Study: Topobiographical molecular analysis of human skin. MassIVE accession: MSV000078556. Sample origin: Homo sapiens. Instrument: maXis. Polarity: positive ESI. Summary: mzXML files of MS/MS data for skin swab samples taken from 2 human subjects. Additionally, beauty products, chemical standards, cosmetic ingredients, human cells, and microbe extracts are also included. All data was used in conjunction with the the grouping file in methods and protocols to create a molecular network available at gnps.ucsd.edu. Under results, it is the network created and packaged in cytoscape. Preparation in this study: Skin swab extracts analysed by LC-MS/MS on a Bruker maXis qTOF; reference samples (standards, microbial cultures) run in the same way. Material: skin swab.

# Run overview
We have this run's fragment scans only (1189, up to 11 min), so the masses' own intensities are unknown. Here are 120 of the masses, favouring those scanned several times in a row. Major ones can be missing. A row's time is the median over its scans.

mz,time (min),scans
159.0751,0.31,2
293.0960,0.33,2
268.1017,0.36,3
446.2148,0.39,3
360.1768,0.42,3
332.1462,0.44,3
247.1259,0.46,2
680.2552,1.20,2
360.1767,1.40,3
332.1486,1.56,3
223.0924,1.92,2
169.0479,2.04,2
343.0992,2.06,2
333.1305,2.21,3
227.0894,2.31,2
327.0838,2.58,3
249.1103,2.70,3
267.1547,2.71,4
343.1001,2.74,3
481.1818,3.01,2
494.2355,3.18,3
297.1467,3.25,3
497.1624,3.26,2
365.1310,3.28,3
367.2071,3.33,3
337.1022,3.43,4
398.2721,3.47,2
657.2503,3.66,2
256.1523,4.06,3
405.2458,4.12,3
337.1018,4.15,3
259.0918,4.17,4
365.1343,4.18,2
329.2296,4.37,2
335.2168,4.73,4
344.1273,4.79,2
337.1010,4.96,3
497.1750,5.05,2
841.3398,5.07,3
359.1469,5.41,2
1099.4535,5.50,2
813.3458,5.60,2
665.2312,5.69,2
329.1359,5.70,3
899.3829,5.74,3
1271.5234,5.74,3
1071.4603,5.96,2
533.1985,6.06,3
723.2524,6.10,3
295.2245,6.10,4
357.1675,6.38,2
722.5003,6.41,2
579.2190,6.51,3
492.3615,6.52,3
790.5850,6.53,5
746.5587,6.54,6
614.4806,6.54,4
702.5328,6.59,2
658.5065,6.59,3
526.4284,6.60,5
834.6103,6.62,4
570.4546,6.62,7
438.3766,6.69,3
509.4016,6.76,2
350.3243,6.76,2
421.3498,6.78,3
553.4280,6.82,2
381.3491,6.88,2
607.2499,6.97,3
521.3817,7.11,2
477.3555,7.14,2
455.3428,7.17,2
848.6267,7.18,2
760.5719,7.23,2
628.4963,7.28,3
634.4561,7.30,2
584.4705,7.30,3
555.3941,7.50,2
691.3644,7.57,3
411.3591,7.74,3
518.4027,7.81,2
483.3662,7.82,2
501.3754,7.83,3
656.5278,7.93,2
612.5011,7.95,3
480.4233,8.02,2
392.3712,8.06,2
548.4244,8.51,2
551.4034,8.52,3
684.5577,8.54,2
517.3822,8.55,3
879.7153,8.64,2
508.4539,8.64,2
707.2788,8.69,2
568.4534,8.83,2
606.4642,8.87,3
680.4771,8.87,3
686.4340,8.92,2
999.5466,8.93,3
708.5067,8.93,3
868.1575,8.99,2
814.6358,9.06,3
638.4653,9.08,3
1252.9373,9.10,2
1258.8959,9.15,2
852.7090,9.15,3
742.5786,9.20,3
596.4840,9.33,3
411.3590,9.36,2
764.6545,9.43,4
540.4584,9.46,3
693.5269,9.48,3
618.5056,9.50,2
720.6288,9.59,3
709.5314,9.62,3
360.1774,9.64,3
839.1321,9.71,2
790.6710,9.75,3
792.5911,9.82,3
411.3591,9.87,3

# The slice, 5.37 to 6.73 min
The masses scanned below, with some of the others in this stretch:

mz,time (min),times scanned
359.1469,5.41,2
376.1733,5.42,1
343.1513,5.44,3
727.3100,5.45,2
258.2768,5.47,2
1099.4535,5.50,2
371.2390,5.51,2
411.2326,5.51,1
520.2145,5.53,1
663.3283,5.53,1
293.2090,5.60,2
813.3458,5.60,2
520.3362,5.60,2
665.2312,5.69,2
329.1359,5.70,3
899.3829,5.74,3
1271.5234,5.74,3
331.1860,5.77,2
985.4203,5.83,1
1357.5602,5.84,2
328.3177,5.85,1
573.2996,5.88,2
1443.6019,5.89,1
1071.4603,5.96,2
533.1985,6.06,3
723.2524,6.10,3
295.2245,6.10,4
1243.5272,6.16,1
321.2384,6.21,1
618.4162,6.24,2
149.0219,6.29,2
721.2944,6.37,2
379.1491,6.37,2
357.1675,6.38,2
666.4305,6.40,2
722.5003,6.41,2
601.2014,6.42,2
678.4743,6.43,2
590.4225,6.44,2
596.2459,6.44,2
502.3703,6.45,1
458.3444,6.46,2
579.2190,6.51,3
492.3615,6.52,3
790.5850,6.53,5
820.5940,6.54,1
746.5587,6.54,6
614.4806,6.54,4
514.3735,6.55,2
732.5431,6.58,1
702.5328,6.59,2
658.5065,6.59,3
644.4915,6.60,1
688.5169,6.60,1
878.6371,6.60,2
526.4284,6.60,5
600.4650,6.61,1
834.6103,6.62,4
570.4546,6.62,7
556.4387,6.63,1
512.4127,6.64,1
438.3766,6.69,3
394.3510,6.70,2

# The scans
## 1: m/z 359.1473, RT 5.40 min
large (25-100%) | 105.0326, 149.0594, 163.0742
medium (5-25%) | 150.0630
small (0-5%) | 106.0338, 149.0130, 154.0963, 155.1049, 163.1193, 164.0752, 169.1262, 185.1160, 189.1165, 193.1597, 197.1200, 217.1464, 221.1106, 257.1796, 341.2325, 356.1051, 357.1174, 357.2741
[M+H]+ of C20H22O6, probably Triethylene glycol dibenzoate, O=C(OCCOCCOCCOC(=O)c1ccccc1)c1ccccc1.
Assigned peaks:
  163.0742 = C10H11O2+
  149.0594 = C9H9O2+ (piece *CCOC(=O)c1ccccc1)
  105.0326 = C7H5O+ benzoyl
Structure candidates for C20H22O6 [M+H]+, most likely first:
  Triethylene glycol dibenzoate, O=C(OCCOCCOCCOC(=O)c1ccccc1)c1ccccc1 (85%)
  something else (15%)

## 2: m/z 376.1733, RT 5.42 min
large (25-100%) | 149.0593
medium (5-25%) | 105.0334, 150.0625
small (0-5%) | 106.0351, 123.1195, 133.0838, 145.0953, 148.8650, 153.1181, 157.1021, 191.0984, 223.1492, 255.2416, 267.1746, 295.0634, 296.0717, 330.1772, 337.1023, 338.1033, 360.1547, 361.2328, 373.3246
Elutes with scan 1, and the two masses fit one molecule, C20H22O6, as [M+H]+ there and [M+NH4]+ here. [M+NH4]+ of C20H22O6, probably Triethylene glycol dibenzoate, O=C(OCCOCCOCCOC(=O)c1ccccc1)c1ccccc1. A better scan would help confirm this.
Assigned peaks:
  149.0593 = C9H9O2+ (piece *CCOC(=O)c1ccccc1)
  105.0334 = C7H5O+ benzoyl
Structure candidates for C20H22O6 [M+NH4]+, most likely first:
  Triethylene glycol dibenzoate, O=C(OCCOCCOCCOC(=O)c1ccccc1)c1ccccc1 (78%)
  something else (22%)

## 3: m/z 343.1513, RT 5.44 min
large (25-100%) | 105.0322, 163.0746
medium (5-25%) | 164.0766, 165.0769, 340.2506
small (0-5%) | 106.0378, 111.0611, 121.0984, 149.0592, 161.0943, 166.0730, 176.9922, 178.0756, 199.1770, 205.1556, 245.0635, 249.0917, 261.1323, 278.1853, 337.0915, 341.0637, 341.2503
Tentatively Di(propylene glycol) dibenzoate, CC(COCC(C)OC(=O)c1ccccc1)OC(=O)c1ccccc1 or a related isomer (C20H22O5, [M+H]+). A better scan would help confirm this.
Assigned peaks:
  163.0746 = C10H11O2+
  149.0592 = C9H9O2+
  105.0322 = C7H5O+
Structure candidates for C20H22O5 [M+H]+, most likely first:
  Di(propylene glycol) dibenzoate, CC(COCC(C)OC(=O)c1ccccc1)OC(=O)c1ccccc1 (35%)
  3-(3-benzoyloxypropoxy)propyl benzoate, O=C(OCCCOCCCOC(=O)c1ccccc1)c1ccccc1 (7%)
  2-(2-benzoyloxypropoxy)propyl benzoate, CC(COC(=O)c1ccccc1)OCC(C)OC(=O)c1ccccc1 (6%)
  something else (52%)

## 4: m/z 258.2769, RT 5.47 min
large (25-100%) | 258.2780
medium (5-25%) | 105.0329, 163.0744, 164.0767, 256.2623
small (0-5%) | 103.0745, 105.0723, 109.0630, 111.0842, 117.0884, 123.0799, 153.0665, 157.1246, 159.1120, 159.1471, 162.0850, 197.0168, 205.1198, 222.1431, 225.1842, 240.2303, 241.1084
Best ion formula, uncertain: C16H36NO+. A better scan would help confirm this.

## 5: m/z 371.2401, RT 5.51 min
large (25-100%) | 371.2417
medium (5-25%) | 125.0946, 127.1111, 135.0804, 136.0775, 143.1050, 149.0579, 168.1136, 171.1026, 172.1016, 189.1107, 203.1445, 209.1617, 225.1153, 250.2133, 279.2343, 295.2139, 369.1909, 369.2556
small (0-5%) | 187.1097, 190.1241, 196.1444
Best ion formula, uncertain: C20H35O6+. A better scan would help confirm this.

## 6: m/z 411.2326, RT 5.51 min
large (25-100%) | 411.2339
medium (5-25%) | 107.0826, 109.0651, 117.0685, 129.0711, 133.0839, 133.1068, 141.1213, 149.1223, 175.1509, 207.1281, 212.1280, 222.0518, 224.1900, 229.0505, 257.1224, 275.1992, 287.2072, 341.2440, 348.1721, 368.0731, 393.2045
Ion formula C20H36NaO7+; adduct and structure open. Another ion of the same compound would help confirm this.

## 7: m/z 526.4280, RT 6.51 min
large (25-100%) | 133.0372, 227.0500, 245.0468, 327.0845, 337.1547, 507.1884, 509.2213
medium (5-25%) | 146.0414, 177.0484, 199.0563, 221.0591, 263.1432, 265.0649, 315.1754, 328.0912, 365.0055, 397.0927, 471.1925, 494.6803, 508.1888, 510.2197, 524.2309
Best ion formula, uncertain: C27H60NO8+. A better scan would help confirm this. Some main peaks are unassigned, so the spectrum may be mixed.

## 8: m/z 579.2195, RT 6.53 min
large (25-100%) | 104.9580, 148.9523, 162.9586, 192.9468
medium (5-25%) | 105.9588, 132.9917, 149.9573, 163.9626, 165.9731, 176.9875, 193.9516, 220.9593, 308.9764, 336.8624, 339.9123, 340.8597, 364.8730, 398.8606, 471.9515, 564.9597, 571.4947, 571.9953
Best ion formula, uncertain: C32H35O10+. A better scan would help confirm this. Some main peaks are unassigned, so the spectrum may be mixed.

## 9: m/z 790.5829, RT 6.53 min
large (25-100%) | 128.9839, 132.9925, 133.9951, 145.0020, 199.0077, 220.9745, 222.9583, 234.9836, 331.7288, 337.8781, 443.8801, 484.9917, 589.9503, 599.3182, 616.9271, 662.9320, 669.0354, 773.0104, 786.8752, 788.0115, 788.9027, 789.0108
Best ion formula, uncertain: C39H84NO14+. A better scan would help confirm this.

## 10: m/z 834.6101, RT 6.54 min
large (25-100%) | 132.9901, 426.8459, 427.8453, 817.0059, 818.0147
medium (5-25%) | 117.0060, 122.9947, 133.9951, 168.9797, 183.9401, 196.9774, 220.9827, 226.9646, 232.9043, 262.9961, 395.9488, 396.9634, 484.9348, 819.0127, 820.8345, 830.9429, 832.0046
Best ion formula, uncertain: C41H88NO15+. A better scan would help confirm this.

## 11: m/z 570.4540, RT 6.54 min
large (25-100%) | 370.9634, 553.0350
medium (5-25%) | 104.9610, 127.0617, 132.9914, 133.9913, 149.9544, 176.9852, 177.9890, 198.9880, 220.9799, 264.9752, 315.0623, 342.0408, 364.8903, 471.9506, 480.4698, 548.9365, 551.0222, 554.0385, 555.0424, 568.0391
Best ion formula, uncertain: C29H64NO9+. A better scan would help confirm this. Some main peaks are unassigned, so the spectrum may be mixed.

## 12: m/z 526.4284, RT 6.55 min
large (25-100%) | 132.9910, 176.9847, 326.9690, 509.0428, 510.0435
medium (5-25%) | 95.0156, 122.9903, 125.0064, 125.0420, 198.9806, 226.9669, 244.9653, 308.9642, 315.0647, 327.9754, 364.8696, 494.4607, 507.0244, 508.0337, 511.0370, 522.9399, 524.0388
Best ion formula, uncertain: C27H60NO8+. A better scan would help confirm this. Some main peaks are unassigned, so the spectrum may be mixed.

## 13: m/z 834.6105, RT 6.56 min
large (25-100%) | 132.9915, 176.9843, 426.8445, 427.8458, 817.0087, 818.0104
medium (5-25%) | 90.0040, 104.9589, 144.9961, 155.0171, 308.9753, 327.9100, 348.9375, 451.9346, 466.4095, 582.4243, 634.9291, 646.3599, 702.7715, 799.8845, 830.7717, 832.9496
Best ion formula, uncertain: C41H88NO15+. A better scan would help confirm this.

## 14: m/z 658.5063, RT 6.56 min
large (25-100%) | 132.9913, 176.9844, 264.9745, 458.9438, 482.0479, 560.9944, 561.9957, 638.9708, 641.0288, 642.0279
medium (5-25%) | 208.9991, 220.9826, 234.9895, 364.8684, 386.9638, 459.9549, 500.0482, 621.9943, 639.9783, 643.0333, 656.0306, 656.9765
Best ion formula, uncertain: C33H72NO11+. A better scan would help confirm this.

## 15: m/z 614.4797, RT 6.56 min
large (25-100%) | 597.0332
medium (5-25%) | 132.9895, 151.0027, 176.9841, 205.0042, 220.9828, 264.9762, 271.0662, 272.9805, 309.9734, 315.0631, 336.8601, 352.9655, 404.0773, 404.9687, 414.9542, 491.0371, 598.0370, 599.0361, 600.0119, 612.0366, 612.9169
Best ion formula, uncertain: C31H68NO10+. A better scan would help confirm this.

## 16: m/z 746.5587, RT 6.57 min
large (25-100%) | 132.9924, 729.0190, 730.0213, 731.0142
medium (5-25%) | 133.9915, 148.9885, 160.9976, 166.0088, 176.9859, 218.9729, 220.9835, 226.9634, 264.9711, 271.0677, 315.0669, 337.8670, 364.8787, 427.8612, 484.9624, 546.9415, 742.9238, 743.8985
Best ion formula, uncertain: C37H80NO13+. A better scan would help confirm this.

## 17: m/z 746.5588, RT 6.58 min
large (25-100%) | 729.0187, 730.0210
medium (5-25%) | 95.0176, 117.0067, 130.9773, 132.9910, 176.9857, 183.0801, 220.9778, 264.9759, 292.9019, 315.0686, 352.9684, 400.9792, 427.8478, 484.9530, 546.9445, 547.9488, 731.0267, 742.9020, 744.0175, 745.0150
Ion formula C37H80NO13+; adduct and structure open. A better scan would help confirm this.

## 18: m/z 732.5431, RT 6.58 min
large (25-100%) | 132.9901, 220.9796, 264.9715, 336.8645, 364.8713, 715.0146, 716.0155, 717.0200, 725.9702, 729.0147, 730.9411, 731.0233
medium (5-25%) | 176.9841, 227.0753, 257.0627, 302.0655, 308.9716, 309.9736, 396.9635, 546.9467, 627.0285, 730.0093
Best ion formula, uncertain: C36H78NO13+. A better scan would help confirm this.

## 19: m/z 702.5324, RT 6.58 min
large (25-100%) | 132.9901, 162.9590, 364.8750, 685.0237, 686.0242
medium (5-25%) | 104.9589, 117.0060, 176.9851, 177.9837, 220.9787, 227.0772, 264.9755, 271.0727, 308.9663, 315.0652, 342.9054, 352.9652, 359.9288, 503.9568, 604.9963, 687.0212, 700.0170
Best ion formula, uncertain: C35H76NO12+. A better scan would help confirm this.

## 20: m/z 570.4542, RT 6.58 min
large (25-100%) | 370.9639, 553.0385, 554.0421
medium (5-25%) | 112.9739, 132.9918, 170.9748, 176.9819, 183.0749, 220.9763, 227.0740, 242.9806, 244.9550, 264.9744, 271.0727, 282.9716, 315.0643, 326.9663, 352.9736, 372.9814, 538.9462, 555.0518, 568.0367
Best ion formula, uncertain: C29H64NO9+. A better scan would help confirm this. Some main peaks are unassigned, so the spectrum may be mixed.

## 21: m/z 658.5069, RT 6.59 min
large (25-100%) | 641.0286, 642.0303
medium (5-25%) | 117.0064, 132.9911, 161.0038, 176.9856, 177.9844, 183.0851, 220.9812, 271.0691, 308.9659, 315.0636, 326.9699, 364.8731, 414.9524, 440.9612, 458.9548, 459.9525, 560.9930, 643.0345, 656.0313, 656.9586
Best ion formula, uncertain: C33H72NO11+. A better scan would help confirm this.

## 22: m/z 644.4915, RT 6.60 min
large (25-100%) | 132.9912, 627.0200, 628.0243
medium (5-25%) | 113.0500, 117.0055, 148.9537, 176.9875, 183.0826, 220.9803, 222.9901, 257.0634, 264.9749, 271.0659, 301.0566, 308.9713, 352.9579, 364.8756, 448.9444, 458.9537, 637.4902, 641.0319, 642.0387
Ion formula C32H70NO11+; adduct and structure open. A better scan would help confirm this.

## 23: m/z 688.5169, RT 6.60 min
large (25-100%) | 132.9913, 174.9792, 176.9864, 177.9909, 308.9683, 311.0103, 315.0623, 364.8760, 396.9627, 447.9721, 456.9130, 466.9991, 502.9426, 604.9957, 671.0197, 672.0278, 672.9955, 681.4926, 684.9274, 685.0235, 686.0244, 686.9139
Best ion formula, uncertain: C34H74NO12+. A better scan would help confirm this.

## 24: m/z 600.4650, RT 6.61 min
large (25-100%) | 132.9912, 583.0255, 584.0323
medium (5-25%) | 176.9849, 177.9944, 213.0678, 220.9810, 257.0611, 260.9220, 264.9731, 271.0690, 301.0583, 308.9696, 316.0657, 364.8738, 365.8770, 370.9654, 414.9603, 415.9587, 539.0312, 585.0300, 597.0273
Best ion formula, uncertain: C30H66NO10+. A better scan would help confirm this.

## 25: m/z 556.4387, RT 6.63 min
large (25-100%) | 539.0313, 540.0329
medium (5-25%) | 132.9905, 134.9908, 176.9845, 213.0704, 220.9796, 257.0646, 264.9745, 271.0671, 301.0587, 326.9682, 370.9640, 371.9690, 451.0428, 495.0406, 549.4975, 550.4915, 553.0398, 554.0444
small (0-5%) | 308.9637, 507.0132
Best ion formula, uncertain: C28H62NO9+. A better scan would help confirm this. Some main peaks are unassigned, so the spectrum may be mixed.

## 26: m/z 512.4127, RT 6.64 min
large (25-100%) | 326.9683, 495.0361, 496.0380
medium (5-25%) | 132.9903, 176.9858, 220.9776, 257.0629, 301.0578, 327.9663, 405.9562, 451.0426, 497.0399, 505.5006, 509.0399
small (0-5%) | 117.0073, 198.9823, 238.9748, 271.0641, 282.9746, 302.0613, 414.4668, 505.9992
Best ion formula, uncertain: C26H58NO8+. A better scan would help confirm this. Some main peaks are unassigned, so the spectrum may be mixed.

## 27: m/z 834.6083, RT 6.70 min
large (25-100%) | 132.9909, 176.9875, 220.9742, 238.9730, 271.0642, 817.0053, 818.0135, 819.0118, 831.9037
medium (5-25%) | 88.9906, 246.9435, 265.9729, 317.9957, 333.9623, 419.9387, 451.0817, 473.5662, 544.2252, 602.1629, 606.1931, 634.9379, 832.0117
Best ion formula, uncertain: C41H88NO15+. A better scan would help confirm this.

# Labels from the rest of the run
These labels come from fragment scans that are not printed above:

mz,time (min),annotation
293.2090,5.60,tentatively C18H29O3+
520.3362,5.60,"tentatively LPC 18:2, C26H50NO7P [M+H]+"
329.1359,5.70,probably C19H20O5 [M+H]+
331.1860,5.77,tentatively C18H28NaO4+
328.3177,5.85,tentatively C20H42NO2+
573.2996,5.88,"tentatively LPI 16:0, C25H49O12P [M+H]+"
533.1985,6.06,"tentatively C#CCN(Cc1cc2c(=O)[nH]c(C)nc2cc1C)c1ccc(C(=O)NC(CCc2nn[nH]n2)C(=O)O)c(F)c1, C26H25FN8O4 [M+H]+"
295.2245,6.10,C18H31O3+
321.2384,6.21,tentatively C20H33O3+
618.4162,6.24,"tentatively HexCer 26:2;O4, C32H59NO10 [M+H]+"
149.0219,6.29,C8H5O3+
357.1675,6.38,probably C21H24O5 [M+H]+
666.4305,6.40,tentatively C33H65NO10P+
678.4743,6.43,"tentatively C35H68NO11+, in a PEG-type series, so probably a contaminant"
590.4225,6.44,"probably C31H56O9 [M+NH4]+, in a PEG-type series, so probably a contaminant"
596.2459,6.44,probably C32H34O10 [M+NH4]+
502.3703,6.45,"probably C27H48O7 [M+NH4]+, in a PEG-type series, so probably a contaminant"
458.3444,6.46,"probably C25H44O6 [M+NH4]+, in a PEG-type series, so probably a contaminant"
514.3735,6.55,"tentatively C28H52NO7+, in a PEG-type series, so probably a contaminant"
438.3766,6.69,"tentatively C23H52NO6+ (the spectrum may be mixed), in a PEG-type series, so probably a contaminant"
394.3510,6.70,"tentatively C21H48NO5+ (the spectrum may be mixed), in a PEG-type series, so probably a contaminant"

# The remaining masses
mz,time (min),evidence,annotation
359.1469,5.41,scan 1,"likely Triethylene glycol dibenzoate, C20H22O6 [M+H]+, usually a lab contaminant"
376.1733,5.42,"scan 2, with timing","probably [M+NH4]+ of the molecule that gives 359.1469 (likely Triethylene glycol dibenzoate), usually a lab contaminant"
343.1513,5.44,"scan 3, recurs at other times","tentatively Di(propylene glycol) dibenzoate or an isomer, C20H22O5 [M+H]+, usually a lab contaminant (perhaps background, or a peak's tail)"
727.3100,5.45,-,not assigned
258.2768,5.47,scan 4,tentatively C16H36NO+
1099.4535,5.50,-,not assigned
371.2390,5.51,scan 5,tentatively C20H35O6+
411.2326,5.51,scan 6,probably C20H36NaO7+
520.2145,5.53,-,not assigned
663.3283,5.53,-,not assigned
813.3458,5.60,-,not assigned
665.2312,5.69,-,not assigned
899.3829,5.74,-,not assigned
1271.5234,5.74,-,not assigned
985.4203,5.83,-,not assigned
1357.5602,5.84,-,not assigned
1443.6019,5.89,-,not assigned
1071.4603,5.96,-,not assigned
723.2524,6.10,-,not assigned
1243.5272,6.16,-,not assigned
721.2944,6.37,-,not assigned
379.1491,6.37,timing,probably [M+Na]+ of the molecule that gives 357.1675 (C21H24O5)
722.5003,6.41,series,"probably a PEG-type polymer or detergent, one of a series 44.026 Da apart in neutral mass"
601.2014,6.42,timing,probably [M+Na]+ of the molecule that gives 596.2459 (C32H34O10)
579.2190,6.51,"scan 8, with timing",probably [M+H]+ of the molecule that gives 596.2459 (C32H34O10)
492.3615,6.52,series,"probably a PEG-type polymer or detergent, one of a series 44.026 Da apart in neutral mass"
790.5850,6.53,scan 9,"tentatively C39H84NO14+, in a PEG-type series, so probably a contaminant"
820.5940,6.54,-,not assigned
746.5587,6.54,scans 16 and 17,"tentatively C37H80NO13+, in a PEG-type series, so probably a contaminant"
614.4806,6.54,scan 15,"tentatively C31H68NO10+, in a PEG-type series, so probably a contaminant"
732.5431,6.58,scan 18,"tentatively C36H78NO13+, in a PEG-type series, so probably a contaminant"
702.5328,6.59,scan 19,"tentatively C35H76NO12+, in a PEG-type series, so probably a contaminant"
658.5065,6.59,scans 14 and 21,"tentatively C33H72NO11+, in a PEG-type series, so probably a contaminant"
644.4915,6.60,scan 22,"probably C32H70NO11+, in a PEG-type series, so probably a contaminant"
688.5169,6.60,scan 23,"tentatively C34H74NO12+, in a PEG-type series, so probably a contaminant"
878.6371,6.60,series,"probably a PEG-type polymer or detergent, one of a series 44.026 Da apart in neutral mass"
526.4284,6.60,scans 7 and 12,"tentatively C27H60NO8+ (the spectrum may be mixed), in a PEG-type series, so probably a contaminant"
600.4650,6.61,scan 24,"tentatively C30H66NO10+, in a PEG-type series, so probably a contaminant"
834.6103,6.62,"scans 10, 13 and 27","tentatively C41H88NO15+, in a PEG-type series, so probably a contaminant"
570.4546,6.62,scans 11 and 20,"tentatively C29H64NO9+ (the spectrum may be mixed), in a PEG-type series, so probably a contaminant"
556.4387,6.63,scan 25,"tentatively C28H62NO9+ (the spectrum may be mixed), in a PEG-type series, so probably a contaminant"
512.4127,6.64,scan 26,"tentatively C26H58NO8+ (the spectrum may be mixed), in a PEG-type series, so probably a contaminant"

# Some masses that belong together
- At 5.41 min, 2 masses probably come from one molecule, likely Triethylene glycol dibenzoate (C20H22O6), usually a lab contaminant: 359.1469 [M+H]+ and 376.1733 [M+NH4]+.
- At 6.38 min, 2 masses probably come from one molecule, C21H24O5: 357.1675 [M+H]+ and 379.1491 [M+Na]+.
- At 6.44 min, 3 masses probably come from one molecule, C32H34O10: 596.2459 [M+NH4]+, 579.2190 [M+H]+ and 601.2014 [M+Na]+.